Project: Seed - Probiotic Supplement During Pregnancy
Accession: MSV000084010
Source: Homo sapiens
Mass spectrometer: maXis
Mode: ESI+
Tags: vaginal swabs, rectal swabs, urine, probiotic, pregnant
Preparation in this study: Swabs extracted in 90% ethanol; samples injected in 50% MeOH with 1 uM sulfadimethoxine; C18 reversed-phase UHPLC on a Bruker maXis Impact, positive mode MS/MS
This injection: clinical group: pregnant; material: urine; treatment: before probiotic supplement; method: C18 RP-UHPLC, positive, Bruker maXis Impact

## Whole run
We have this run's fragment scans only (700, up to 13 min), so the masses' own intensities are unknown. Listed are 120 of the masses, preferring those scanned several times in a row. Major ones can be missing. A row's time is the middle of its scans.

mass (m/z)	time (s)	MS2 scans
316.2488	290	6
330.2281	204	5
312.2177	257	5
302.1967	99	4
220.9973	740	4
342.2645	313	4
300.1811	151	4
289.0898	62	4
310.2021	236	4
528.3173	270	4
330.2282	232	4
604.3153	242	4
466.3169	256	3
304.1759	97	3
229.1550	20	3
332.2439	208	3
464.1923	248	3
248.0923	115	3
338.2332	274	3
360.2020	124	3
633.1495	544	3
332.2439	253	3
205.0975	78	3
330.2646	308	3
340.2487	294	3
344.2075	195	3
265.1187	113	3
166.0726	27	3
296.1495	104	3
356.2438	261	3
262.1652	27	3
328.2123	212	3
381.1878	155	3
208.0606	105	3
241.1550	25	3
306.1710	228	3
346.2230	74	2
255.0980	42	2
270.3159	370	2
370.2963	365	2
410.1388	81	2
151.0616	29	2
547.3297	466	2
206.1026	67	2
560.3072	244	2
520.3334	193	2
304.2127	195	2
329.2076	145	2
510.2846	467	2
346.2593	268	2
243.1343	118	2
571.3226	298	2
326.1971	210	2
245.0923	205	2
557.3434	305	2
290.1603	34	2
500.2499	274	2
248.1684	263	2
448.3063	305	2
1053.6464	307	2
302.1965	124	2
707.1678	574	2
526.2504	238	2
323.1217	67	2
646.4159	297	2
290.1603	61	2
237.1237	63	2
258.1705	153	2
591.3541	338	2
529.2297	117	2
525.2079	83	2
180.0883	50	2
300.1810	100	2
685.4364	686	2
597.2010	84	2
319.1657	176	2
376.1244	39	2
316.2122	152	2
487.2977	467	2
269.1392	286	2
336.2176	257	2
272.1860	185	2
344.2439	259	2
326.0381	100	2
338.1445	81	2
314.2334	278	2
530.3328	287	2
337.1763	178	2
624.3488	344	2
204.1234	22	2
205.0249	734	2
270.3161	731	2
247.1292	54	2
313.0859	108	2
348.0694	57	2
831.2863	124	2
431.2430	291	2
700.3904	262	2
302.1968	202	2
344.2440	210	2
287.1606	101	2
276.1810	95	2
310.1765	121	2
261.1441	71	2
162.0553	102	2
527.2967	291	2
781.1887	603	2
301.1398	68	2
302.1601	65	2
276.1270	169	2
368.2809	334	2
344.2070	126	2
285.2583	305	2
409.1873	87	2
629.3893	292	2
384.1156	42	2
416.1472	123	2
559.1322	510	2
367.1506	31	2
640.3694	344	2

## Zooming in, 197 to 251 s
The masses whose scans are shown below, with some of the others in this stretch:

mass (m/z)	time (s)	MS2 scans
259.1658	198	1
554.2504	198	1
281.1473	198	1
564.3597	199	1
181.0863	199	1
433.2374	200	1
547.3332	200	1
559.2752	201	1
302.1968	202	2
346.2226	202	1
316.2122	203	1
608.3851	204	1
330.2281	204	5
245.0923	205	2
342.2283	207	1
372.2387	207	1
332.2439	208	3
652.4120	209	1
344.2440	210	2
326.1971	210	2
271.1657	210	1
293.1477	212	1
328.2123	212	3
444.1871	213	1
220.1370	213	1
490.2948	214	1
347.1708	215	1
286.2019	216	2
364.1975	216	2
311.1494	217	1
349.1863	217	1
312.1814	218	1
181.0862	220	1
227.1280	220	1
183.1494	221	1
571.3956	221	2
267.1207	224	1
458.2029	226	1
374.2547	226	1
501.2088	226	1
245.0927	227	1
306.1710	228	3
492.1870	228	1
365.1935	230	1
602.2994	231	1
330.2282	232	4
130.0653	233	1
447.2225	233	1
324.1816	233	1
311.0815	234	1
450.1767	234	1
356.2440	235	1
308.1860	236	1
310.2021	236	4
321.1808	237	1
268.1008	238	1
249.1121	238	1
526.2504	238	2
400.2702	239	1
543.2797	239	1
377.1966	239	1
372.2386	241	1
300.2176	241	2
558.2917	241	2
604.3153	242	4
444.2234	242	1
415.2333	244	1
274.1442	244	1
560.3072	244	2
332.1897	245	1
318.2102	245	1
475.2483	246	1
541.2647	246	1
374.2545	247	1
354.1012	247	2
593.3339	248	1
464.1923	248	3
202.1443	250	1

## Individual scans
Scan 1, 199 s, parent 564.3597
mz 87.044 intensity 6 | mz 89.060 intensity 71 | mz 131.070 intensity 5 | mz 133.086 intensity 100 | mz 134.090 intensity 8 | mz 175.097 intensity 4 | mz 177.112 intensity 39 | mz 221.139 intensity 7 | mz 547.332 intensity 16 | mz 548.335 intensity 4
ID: Neutral formula C24H50O13 ([M+NH4]+); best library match dodecaethylene glycol, SMILES OCCOCCOCCOCCOCCOCCOCCOCCOCCOCCOCCOCCO. Belongs to Organic oxygen compounds / Organooxygen compounds.
Assigned peaks: 547.332: C24H51O13+; 221.139: C10H21O5+ (*CCOCCOCCOCCOCCO); 177.112: C8H17O4+ (*CCOCCOCCOCCO); 175.097: C8H15O4+; 133.086: C6H13O3+ (*CCOCCOCCO); 131.070: C6H11O3+; 89.060: C4H9O2+ (*CCOCCO); 87.044: C4H7O2+

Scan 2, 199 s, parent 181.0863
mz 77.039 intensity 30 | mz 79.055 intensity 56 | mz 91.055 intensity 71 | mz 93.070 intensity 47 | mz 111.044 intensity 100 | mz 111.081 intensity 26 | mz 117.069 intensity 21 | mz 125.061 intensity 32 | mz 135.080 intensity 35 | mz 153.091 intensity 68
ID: Composition C10H13O3+; not identified further.
Assigned peaks: 153.091: C9H13O2+; 135.080: C9H11O+; 117.069: C9H9+; 111.081: C7H11O+; 111.044: C6H7O2+; 93.070: C7H9+; 91.055: C7H7+; 79.055: C6H7+; 77.039: C6H5+

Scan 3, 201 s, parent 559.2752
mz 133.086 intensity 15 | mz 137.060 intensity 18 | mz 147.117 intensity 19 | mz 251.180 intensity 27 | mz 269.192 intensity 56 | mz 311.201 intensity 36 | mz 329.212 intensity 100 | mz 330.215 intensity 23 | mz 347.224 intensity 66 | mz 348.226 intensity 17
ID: Ion C27H43O12+, likely [M+H]+ of C27H42O12; structure open.

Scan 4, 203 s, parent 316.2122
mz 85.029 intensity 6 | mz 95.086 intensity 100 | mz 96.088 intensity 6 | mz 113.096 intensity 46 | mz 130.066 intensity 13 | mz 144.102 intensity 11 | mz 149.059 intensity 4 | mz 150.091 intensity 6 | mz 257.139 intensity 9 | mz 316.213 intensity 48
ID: Composition C16H30NO5+; not identified further.
Assigned peaks: 316.213: precursor; 257.139: C13H21O5+; 150.091: C9H12NO+; 149.059: C9H9O2+; 144.102: C7H14NO2+; 130.066: C9H8N+; 113.096: C7H13O+; 95.086: C7H11+; 85.029: C4H5O2+

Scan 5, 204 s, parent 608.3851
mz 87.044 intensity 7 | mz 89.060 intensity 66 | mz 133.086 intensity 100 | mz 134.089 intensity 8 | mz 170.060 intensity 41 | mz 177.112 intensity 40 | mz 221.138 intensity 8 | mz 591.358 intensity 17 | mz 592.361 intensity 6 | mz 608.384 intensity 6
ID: Composition C26H58NO14+; not identified further. Likely class: Organooxygen compounds.
Assigned peaks: 608.384: precursor; 591.358: C26H55O14+; 221.138: C10H21O5+; 177.112: C8H17O4+; 170.060: C11H8NO+; 133.086: C6H13O3+; 89.060: C4H9O2+; 87.044: C4H7O2+

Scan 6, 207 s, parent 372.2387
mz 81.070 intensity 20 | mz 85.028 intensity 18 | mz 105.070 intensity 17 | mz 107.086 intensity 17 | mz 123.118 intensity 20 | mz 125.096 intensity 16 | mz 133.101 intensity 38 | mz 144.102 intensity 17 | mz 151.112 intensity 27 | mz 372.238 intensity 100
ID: CAR 12:2;O2, C19H33NO6, [M+H]+; acylcarnitine by its class-specific fragments.
Assigned peaks: 372.238: precursor; 151.112: C10H15O+; 144.102: C7H14NO2+; 133.101: C10H13+; 125.096: C8H13O+; 123.118: C9H15+; 107.086: C8H11+; 105.070: C8H9+; 85.028: C4H5O2+; 81.070: C6H9+

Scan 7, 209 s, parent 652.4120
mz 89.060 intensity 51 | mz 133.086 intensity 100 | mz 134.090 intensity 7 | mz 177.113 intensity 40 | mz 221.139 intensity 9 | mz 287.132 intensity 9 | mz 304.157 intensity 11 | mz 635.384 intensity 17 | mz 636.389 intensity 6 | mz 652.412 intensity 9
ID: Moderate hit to HO-PEG14-OH, O(CCO)CCOCCOCCOCCOCCOCCOCCOCCOCCOCCOCCOCCOCCO; C28H58O15 as [M+NH4]+. The formula is firmer than the structure.
Assigned peaks: 652.412: precursor; 221.139: C10H21O5+; 177.113: C8H17O4+; 133.086: C6H13O3+; 89.060: C4H9O2+

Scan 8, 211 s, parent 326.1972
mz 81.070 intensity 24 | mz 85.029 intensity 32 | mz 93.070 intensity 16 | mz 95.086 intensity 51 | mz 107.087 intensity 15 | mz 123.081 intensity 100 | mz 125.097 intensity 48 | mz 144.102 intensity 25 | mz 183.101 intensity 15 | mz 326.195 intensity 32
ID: Ion formula probably C17H28NO5+. This ion alone may not settle the call.
Assigned peaks: 326.195: precursor; 183.101: C10H15O3+; 144.102: C7H14NO2+; 125.097: C8H13O+; 123.081: C8H11O+; 95.086: C7H11+; 93.070: C7H9+; 85.029: C4H5O2+; 81.070: C6H9+

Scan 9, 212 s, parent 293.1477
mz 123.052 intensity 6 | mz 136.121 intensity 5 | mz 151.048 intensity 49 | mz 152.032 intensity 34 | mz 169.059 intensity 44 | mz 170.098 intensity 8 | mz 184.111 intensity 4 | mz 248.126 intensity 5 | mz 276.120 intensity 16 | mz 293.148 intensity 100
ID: Composition C13H22N2NaO4+; not identified further. Likely class: Carboxylic acids and derivatives.
Assigned peaks: 293.148: precursor; 248.126: C12H19NNaO3+; 169.059: C5H10N2NaO3+; 152.032: C5H7NNaO3+; 151.048: C5H8N2NaO2+; 123.052: C4H8N2NaO+

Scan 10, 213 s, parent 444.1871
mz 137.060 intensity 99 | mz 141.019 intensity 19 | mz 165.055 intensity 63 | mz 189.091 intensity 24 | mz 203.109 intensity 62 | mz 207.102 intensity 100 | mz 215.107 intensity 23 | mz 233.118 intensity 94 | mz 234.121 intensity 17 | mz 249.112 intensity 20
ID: Ion C20H30NO10+, likely [M+NH4]+ of C20H26O10; structure open. Likely class: Organooxygen compounds.
Structure candidates for C20H26O10 [M+NH4]+, most likely first: delta-CEHC glucuronide, Cc1cc(OC2OC(C(=O)O)C(O)C(O)C2O)cc2c1OC(C)(CCC(=O)O)CC2 0.13; something else 0.87
Assigned peaks: 249.112: C14H17O4+; 233.118: C14H17O3+; 215.107: C14H15O2+; 207.102: C12H15O3+; 189.091: C12H13O2+; 165.055: C9H9O3+; 141.019: C6H5O4+; 137.060: C8H9O2+

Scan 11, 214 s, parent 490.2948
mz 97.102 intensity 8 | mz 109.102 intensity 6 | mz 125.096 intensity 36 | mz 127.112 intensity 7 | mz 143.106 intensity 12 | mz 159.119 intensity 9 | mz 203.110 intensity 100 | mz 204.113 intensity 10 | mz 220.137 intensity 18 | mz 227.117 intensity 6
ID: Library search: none. No formula scored well. Small ions: 143.106 C8H15O2+, 127.112 C8H15O+, 125.096 C8H13O+, 109.102 C8H13+, 97.102 C7H13+.

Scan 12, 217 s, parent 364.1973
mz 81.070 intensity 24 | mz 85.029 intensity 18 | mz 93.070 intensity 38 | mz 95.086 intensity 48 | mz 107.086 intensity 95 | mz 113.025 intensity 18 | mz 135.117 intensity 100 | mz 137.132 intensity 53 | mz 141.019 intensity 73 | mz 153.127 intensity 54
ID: Ion C16H30NO8+, likely [M+NH4]+ of C16H26O8; structure open. Likely class: Organooxygen compounds.
Assigned peaks: 153.127: C10H17O+; 141.019: C6H5O4+; 137.132: C10H17+; 135.117: C10H15+; 107.086: C8H11+; 95.086: C7H11+; 93.070: C7H9+; 85.029: C4H5O2+; 81.070: C6H9+

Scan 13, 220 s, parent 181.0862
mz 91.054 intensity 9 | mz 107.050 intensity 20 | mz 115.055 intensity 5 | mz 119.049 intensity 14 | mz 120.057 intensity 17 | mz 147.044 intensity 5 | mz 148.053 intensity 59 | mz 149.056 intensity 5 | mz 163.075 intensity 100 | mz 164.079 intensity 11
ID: Ion C10H13O3+, likely [M+H]+ of C10H12O3; structure open.
Structure candidates for C10H12O3 [M+H]+, most likely first: 2-hydroxy-4-propan-2-ylbenzoic acid, CC(C)c1ccc(C(=O)O)c(O)c1 0.15; something else 0.85
Assigned peaks: 163.075: C10H11O2+; 148.053: C9H8O2+•; 147.044: C9H7O2+; 120.057: C8H8O+•; 119.049: C8H7O+; 115.055: C9H7+; 107.050: C7H7O+; 91.054: C7H7+

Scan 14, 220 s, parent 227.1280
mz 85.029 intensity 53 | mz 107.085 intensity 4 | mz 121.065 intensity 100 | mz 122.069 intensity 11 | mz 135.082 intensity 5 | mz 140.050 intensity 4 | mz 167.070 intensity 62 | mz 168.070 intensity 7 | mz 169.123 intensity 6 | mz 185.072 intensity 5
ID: Composition C12H19O4+; not identified further. Possibly formed in the source.
Assigned peaks: 169.123: C10H17O2+; 167.070: C9H11O3+; 121.065: C8H9O+; 85.029: C4H5O2+

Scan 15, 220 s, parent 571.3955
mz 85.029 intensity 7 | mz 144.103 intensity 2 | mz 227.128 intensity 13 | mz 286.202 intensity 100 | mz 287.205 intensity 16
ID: Composition C30H55N2O8+; not identified further. Likely class: Fatty Acyls.
Assigned peaks: 286.202: C15H28NO4+; 227.128: C12H19O4+; 85.029: C4H5O2+

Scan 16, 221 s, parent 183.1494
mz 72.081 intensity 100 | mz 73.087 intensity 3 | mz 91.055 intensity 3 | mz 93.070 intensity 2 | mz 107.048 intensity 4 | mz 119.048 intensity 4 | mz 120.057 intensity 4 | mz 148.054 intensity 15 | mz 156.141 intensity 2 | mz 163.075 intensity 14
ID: Ion formula probably C10H19N2O+.
Assigned peaks: 72.081: C4H10N+

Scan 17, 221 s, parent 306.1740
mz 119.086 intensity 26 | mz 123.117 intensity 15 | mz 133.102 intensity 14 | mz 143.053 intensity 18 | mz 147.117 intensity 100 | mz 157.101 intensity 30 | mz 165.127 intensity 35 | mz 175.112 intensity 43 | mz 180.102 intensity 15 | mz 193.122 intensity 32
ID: Ion C14H28NO4S+, likely [M+NH4]+ of C14H24O4S; structure open.
Assigned peaks: 193.122: C12H17O2+; 175.112: C12H15O+; 165.127: C11H17O+; 157.101: C12H13+; 147.117: C11H15+; 143.053: C7H11OS+; 133.102: C10H13+; 123.117: C9H15+; 119.086: C9H11+

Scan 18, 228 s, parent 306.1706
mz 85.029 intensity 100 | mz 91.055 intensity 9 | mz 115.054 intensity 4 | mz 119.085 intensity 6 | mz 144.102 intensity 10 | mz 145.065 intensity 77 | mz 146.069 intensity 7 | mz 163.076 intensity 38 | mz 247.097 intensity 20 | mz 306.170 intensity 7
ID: Composition C17H24NO4+; not identified further.
Assigned peaks: 306.170: precursor; 247.097: C14H15O4+; 163.076: C10H11O2+; 145.065: C10H9O+; 144.102: C7H14NO2+; 119.085: C9H11+; 115.054: C9H7+; 91.055: C7H7+; 85.029: C4H5O2+

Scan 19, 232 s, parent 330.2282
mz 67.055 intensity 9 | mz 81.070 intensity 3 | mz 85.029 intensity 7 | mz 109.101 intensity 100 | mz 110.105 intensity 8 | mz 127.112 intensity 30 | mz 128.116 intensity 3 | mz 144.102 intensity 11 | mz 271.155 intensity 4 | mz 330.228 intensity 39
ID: Ion C17H32NO5+, likely [M+H]+ of C17H31NO5; structure open.
Assigned peaks: 330.228: precursor; 271.155: C14H23O5+; 144.102: C7H14NO2+; 127.112: C8H15O+; 109.101: C8H13+; 85.029: C4H5O2+; 67.055: C5H7+

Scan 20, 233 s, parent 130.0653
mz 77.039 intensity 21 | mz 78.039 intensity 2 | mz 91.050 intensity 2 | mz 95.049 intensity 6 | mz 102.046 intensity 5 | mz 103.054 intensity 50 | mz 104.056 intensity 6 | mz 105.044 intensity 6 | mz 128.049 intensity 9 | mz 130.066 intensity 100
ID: Level 2: Quinoline | C9H7N | [M+H]+ | c1ccc2ncccc2c1 Alternative with the same formula: Isoquinoline (c1ccc2cnccc2c1). Belongs to Organoheterocyclic compounds / Quinolines and derivatives.
Assigned peaks: 130.066: precursor; 103.054: C8H7+; 77.039: C6H5+

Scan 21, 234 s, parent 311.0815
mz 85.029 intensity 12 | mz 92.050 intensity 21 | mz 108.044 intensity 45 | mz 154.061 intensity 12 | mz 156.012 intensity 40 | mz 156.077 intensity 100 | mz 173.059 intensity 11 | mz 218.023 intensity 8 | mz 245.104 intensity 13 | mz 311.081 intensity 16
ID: Composition C12H15N4O4S+; not identified further. Likely class: Benzene and substituted derivatives.
Assigned peaks: 311.081: precursor; 245.104: C12H13N4O2+; 218.023: C6H8N3O4S+; 173.059: C9H7N3O+•; 156.077: C6H10N3O2+; 156.012: C6H6NO2S+; 154.061: C6H8N3O2+; 108.044: C6H6NO+; 92.050: C6H6N+; 85.029: C4H5O2+

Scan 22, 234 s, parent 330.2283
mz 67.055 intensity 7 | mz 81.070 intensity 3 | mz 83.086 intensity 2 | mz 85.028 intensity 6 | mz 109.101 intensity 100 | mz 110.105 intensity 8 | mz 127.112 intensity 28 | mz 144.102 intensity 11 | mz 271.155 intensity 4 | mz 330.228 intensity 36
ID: Ion C17H32NO5+, likely [M+H]+ of C17H31NO5; structure open.
Assigned peaks: 330.228: precursor; 271.155: C14H23O5+; 144.102: C7H14NO2+; 127.112: C8H15O+; 109.101: C8H13+; 85.028: C4H5O2+; 67.055: C5H7+

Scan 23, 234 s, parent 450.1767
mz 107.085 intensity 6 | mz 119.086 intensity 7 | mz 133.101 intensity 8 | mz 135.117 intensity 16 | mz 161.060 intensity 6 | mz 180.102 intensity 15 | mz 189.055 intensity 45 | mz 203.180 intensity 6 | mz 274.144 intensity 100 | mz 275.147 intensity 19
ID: Ion C22H28NO9+, likely [M+H]+ of C22H27NO9; structure open. Likely class: Organooxygen compounds.
Structure candidates for C22H27NO9 [M+H]+, most likely first: O=C(O)C1OC(Oc2cc(C=CC=CC(=O)N3CCCCC3)ccc2O)C(O)C(O)C1O 0.17; O=C(O)C1OC(Oc2ccc(C=CC=CC(=O)N3CCCCC3)cc2O)C(O)C(O)C1O (in silico) 0.06; something else 0.77
Assigned peaks: 274.144: C16H20NO3+; 203.180: C15H23+; 189.055: C11H9O3+; 180.102: C10H14NO2+; 161.060: C10H9O2+; 135.117: C10H15+; 133.101: C10H13+; 119.086: C9H11+; 107.085: C8H11+

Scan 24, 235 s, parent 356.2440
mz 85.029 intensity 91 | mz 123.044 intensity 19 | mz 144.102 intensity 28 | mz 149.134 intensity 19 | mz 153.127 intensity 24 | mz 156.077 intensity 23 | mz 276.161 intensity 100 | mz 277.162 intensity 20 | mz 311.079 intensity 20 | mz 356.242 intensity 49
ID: [M+H]+ of CAR 12:2;O, C19H33NO5 (rule-based lipid annotation).
Assigned peaks: 356.242: precursor; 276.161: C16H22NO3+; 153.127: C10H17O+; 149.134: C11H17+; 144.102: C7H14NO2+; 123.044: C7H7O2+; 85.029: C4H5O2+

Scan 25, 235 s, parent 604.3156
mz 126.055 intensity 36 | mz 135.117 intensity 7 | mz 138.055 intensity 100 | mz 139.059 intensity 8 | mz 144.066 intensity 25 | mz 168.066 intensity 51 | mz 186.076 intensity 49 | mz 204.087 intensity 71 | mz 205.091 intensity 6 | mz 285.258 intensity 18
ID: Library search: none. No formula scored well. Small ions: 168.066 C8H10NO3+, 144.066 C6H10NO3+, 138.055 C7H8NO2+, 135.117 C10H15+, 126.055 C6H8NO2+.

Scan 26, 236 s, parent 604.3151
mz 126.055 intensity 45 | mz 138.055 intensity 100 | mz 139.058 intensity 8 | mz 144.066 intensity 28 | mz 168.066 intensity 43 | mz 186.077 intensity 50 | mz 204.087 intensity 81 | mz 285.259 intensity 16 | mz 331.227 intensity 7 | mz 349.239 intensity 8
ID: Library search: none. No formula scored well. Small ions: 168.066 C8H10NO3+, 144.066 C6H10NO3+, 138.055 C7H8NO2+, 126.055 C6H8NO2+.

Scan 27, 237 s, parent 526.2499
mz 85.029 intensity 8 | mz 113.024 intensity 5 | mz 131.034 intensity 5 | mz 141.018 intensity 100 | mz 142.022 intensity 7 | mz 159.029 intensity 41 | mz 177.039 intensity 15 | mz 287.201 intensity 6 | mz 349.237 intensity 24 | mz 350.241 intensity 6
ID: Ion C22H40NO13+, likely [M+NH4]+ of C22H36O13; structure open.
Assigned peaks: 349.237: C21H33O4+; 287.201: C19H27O2+; 177.039: C6H9O6+; 159.029: C6H7O5+; 141.018: C6H5O4+; 131.034: C5H7O4+; 113.024: C5H5O3+; 85.029: C4H5O2+

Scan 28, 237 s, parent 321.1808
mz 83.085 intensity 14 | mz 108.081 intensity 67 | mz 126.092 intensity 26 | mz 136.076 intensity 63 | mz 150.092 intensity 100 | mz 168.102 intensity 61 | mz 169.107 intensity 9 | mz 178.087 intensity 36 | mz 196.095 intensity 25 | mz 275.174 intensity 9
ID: Ion C17H25N2O4+, likely [M+H]+ of C17H24N2O4; structure open.
Assigned peaks: 178.087: C10H12NO2+; 168.102: C9H14NO2+; 150.092: C9H12NO+; 136.076: C8H10NO+; 126.092: C7H12NO+; 108.081: C7H10N+; 83.085: C6H11+

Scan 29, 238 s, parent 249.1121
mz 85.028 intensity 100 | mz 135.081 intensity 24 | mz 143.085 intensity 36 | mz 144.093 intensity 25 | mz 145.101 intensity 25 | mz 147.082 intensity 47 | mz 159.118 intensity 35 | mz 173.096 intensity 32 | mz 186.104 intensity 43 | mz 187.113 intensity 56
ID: Ion formula probably C14H17O4+.
Structure candidates for C14H16O4 [M+H]+, most likely first: Gelastatin B, CC=CC=CC=C1C=C(CCC(=O)O)C(=O)OC1 0.22; Dykellic acid, C=C1C=C(CCC(=O)O)C(=O)OC1C=CC=CC 0.06; something else 0.72
Assigned peaks: 187.113: C13H15O+; 186.104: C13H14O+•; 173.096: C12H13O+; 159.118: C12H15+; 145.101: C11H13+; 144.093: C11H12+•; 143.085: C11H11+; 135.081: C9H11O+; 85.028: C4H5O2+

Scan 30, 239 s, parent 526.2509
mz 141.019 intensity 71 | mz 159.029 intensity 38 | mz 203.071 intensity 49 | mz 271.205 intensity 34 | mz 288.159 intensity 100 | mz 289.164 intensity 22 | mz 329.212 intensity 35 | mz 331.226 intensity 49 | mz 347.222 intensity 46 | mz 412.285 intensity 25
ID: Composition C22H40NO13+; not identified further. A better scan would help confirm this.
Assigned peaks: 347.222: C21H31O4+; 329.212: C21H29O3+; 288.159: C17H22NO3+; 203.071: C12H11O3+; 159.029: C6H7O5+; 141.019: C6H5O4+

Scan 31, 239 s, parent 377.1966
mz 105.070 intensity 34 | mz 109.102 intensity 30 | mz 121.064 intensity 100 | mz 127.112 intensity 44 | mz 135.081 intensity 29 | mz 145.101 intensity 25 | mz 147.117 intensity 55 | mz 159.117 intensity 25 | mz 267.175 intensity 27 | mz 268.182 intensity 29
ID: Ion C21H29O6+, likely [M+H]+ of C21H28O6; structure open.
Structure candidates for C21H28O6 [M+H]+, most likely first: CC12CCC(=O)C=C1CCC1C2C(O)CC2(C)C1CCC2(O)C(=O)C(=O)O (in silico) 0.11; CC12CC(C=O)C(=O)C=C1CCC1C2C(O)CC2(C)C1CCC2(O)C(=O)O 0.08; 18-Oxocortisol, CC12CCC(=O)C=C1CCC1C2C(O)CC2(C=O)C1CCC2(O)C(=O)CO 0.07; CC12C=CC(=O)C=C1CCC1C2CCC2(C)C1CCC2(O)C(O)(O)C(=O)O 0.03; something else 0.71
Assigned peaks: 268.182: C19H24O+•; 267.175: C19H23O+; 159.117: C12H15+; 147.117: C11H15+; 145.101: C11H13+; 135.081: C9H11O+; 127.112: C8H15O+; 121.064: C8H9O+; 109.102: C8H13+; 105.070: C8H9+

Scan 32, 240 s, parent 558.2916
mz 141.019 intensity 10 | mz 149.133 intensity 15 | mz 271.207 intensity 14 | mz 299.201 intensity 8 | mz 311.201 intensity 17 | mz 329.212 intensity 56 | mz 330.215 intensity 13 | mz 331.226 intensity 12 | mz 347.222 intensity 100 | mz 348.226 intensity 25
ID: Ion C27H44NO11+, likely [M+NH4]+ of C27H40O11; structure open. Likely class: Steroids and steroid derivatives.
Structure candidates for C27H40O11 [M+NH4]+, most likely first: CC12CCC(OC3OC(C(=O)O)C(O)C(O)C3O)CC1CCC1C2C(=O)CC2(C)C1CCC2(O)C(=O)CO 0.19; CC12CCC(O)CC1CCC1C2C(=O)CC2(C)C1CCC2(O)C(=O)COC1OC(C(=O)O)C(O)C(O)C1O 0.19; Tetrahydroaldosterone-3-glucuronide, CC12CCC(OC3OC(C(=O)O)C(O)C(O)C3O)CC1CCC1C2C2CC3(C(O)O2)C(C(=O)CO)CCC13 0.03; something else 0.59
Assigned peaks: 347.222: C21H31O4+; 329.212: C21H29O3+; 299.201: C20H27O2+; 271.207: C19H27O+; 149.133: C11H17+; 141.019: C6H5O4+

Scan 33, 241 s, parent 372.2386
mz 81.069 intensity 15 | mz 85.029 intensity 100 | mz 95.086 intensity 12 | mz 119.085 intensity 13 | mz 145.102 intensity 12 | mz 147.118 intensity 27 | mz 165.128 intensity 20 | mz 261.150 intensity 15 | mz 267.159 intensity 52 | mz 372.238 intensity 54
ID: Level 3: CAR 12:2;O2 | C19H33NO6 | [M+H]+.
Assigned peaks: 372.238: precursor; 267.159: C15H23O4+; 261.150: C16H21O3+; 165.128: C11H17O+; 145.102: C11H13+; 95.086: C7H11+; 85.029: C4H5O2+; 81.069: C6H9+

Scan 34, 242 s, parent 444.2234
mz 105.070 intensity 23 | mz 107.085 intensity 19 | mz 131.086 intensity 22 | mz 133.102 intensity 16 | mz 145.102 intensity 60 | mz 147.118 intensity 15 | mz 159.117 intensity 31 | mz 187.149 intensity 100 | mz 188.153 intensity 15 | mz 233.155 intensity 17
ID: Ion C21H34NO9+, likely [M+NH4]+ of C21H30O9; structure open.
Assigned peaks: 233.155: C15H21O2+; 187.149: C14H19+; 159.117: C12H15+; 147.118: C11H15+; 145.102: C11H13+; 133.102: C10H13+; 131.086: C10H11+; 107.085: C8H11+; 105.070: C8H9+

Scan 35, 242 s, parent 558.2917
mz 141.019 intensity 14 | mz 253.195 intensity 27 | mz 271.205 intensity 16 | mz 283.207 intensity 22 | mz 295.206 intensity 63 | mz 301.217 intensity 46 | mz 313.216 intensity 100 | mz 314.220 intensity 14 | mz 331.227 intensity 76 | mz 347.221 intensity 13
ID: Ion C27H44NO11+, likely [M+NH4]+ of C27H40O11; structure open. Likely class: Steroids and steroid derivatives.
Assigned peaks: 347.221: C21H31O4+; 331.227: C21H31O3+; 313.216: C21H29O2+; 301.217: C20H29O2+; 295.206: C21H27O+; 283.207: C20H27O+; 271.205: C19H27O+; 253.195: C19H25+; 141.019: C6H5O4+

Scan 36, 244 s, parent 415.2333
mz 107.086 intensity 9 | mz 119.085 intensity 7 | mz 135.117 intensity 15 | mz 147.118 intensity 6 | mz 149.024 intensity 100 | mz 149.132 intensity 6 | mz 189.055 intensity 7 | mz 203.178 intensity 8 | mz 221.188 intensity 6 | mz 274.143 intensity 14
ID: Ion formula probably C21H35O8+.
Assigned peaks: 189.055: C11H9O3+; 149.132: C11H17+; 149.024: C8H5O3+; 147.118: C11H15+; 135.117: C10H15+; 119.085: C9H11+; 107.086: C8H11+

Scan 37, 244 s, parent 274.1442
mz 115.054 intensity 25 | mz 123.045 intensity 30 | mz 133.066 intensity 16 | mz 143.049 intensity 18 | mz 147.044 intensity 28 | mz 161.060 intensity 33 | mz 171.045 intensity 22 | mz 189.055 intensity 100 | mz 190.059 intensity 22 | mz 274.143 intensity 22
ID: Composition C16H20NO3+; not identified further.
Assigned peaks: 274.143: precursor; 189.055: C11H9O3+; 171.045: C11H7O2+; 161.060: C10H9O2+; 147.044: C9H7O2+; 143.049: C10H7O+; 133.066: C9H9O+; 123.045: C7H7O2+; 115.054: C9H7+

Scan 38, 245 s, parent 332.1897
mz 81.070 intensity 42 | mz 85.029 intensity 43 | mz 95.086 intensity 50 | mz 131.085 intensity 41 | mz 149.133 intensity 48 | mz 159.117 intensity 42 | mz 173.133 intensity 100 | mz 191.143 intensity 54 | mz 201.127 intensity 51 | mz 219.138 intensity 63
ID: Composition C16H30NO4S+; not identified further.
Assigned peaks: 219.138: C14H19O2+; 201.127: C14H17O+; 191.143: C13H19O+; 173.133: C13H17+; 159.117: C12H15+; 149.133: C11H17+; 131.085: C10H11+; 95.086: C7H11+; 85.029: C4H5O2+; 81.070: C6H9+

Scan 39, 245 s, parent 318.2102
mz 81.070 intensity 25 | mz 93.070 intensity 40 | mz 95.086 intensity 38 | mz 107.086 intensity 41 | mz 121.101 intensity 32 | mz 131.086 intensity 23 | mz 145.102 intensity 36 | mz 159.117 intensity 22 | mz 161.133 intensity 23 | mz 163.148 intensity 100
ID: Ion formula probably C16H32NO3S+.
Assigned peaks: 163.148: C12H19+; 161.133: C12H17+; 159.117: C12H15+; 145.102: C11H13+; 131.086: C10H11+; 121.101: C9H13+; 107.086: C8H11+; 95.086: C7H11+; 93.070: C7H9+; 81.070: C6H9+

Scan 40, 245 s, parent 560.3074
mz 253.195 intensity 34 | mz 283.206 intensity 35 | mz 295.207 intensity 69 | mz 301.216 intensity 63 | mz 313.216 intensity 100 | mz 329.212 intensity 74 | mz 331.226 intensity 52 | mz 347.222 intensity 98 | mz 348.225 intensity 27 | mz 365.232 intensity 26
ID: Ion formula probably C27H46NO11+.
Structure candidates for C27H42O11 [M+NH4]+, most likely first: Cortolone-3-glucuronide, CC12CC(OC3OC(C(=O)O)C(O)C(O)C3O)CCC1CCC1C2C(=O)CC2(C)C1CCC2(O)C(O)CO 0.23; CC12CCC(O)CC1CCC1C2C(O)CC2(C)C1CCC2(O)C(=O)COC1OC(C(=O)O)C(O)C(O)C1O 0.06; CC12CCC(OC3OC(C(=O)O)C(O)C(O)C3O)CC1CCC1C2C(=O)CC2(C)C1CCC2(O)C(O)CO 0.03; something else 0.68
Assigned peaks: 365.232: C21H33O5+; 347.222: C21H31O4+; 331.226: C21H31O3+; 301.216: C20H29O2+; 295.207: C21H27O+; 283.206: C20H27O+; 253.195: C19H25+

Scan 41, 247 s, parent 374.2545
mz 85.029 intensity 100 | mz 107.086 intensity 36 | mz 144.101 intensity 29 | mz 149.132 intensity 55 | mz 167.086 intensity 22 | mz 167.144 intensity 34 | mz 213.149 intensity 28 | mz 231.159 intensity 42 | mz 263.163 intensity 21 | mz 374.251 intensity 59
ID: [M+H]+ of CAR 12:1;O2, C19H35NO6 (rule-based lipid annotation).
Assigned peaks: 374.251: precursor; 231.159: C12H23O4+; 213.149: C12H21O3+; 167.144: C11H19O+; 167.086: C13H11+; 149.132: C11H17+; 144.101: C7H14NO2+; 107.086: C8H11+; 85.029: C4H5O2+

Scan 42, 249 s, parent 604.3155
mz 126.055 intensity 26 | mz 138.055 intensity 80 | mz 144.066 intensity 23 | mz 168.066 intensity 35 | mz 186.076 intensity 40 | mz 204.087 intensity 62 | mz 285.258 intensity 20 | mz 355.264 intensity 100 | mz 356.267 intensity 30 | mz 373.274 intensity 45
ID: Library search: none. No formula scored well. Small ions: 168.066 C8H10NO3+, 144.066 C6H10NO3+, 138.055 C7H8NO2+, 126.055 C6H8NO2+.

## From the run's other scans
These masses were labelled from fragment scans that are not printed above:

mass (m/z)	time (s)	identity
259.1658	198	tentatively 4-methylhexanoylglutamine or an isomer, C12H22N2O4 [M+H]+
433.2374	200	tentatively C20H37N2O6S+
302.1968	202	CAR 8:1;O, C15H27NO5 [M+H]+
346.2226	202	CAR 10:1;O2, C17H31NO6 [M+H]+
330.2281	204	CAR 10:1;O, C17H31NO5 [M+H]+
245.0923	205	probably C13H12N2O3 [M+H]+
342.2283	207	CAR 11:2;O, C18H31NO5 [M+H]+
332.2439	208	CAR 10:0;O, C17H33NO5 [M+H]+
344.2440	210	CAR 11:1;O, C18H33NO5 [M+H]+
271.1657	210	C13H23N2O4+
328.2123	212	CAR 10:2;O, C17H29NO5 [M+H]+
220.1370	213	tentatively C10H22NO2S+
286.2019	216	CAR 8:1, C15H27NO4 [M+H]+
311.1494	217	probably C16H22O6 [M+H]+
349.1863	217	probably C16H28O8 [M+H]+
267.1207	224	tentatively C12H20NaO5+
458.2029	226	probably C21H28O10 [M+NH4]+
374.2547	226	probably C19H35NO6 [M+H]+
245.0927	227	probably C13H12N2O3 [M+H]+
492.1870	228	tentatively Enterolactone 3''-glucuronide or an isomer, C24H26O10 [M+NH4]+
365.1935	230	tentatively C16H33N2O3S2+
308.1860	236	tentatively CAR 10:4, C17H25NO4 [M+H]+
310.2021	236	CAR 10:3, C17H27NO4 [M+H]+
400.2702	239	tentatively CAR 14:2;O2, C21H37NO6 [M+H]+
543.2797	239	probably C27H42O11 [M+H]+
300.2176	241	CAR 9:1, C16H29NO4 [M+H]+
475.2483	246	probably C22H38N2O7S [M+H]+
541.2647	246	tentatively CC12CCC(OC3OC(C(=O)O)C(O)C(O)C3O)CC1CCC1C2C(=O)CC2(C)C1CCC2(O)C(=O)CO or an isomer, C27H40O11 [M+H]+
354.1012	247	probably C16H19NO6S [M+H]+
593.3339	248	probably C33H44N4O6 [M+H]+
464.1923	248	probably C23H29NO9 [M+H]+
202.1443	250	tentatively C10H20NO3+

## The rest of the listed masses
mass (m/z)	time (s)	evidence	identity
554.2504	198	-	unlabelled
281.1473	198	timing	probably [M+Na]+ of the molecule that gives 259.1658 (tentatively 4-methylhexanoylglutamine or an isomer)
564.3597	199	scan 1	putatively dodecaethylene glycol, C24H50O13 [M+NH4]+, usually a lab contaminant
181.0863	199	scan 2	C10H13O3+
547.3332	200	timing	probably [M+H]+ of the molecule that gives 564.3597 (putatively dodecaethylene glycol), usually a lab contaminant
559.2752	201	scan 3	probably C27H42O12 [M+H]+
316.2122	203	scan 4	C16H30NO5+
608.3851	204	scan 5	C26H58NO14+
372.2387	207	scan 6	CAR 12:2;O2, C19H33NO6 [M+H]+
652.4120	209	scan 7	tentatively HO-PEG14-OH or an isomer, C28H58O15 [M+NH4]+, usually a lab contaminant
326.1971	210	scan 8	tentatively C17H28NO5+
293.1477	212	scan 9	C13H22N2NaO4+
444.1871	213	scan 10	probably C20H26O10 [M+NH4]+
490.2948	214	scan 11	unlabelled
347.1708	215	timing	probably [M+H]+ of the molecule that gives 364.1975 (C16H26O8)
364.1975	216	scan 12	probably C16H26O8 [M+NH4]+
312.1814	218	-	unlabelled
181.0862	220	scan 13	probably C10H12O3 [M+H]+
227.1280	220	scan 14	C12H19O4+
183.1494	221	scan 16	tentatively C10H19N2O+
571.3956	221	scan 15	C30H55N2O8+
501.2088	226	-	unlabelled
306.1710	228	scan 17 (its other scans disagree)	probably C14H24O4S [M+NH4]+
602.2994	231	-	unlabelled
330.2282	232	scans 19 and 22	probably C17H31NO5 [M+H]+
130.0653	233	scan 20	putatively Quinoline or an isomer, C9H7N [M+H]+
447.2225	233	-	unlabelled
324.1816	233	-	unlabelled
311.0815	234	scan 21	C12H15N4O4S+
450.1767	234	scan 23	probably C22H27NO9 [M+H]+
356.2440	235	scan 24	CAR 12:2;O, C19H33NO5 [M+H]+
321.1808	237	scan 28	probably C17H24N2O4 [M+H]+
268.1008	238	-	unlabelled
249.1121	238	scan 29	tentatively C14H17O4+
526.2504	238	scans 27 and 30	probably C22H36O13 [M+NH4]+
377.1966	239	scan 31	probably C21H28O6 [M+H]+
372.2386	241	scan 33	CAR 12:2;O2, C19H33NO6 [M+H]+
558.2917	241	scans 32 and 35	probably C27H40O11 [M+NH4]+
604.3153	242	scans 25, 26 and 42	unlabelled
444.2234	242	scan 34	probably C21H30O9 [M+NH4]+
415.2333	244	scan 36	tentatively C21H35O8+
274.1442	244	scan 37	C16H20NO3+
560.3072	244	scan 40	tentatively C27H46NO11+
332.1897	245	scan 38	C16H30NO4S+
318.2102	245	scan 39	tentatively C16H32NO3S+
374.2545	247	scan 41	CAR 12:1;O2, C19H35NO6 [M+H]+

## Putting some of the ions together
- At 198 s, 2 masses probably come from one molecule, tentatively 4-methylhexanoylglutamine or an isomer (C12H22N2O4): 259.1658 [M+H]+ and 281.1473 [M+Na]+.
- At 199 s, 2 masses probably come from one molecule, putatively dodecaethylene glycol (C24H50O13), usually a lab contaminant: 564.3597 [M+NH4]+ and 547.3332 [M+H]+.
- At 216 s, 2 masses probably come from one molecule, C16H26O8: 364.1975 [M+NH4]+ and 347.1708 [M+H]+.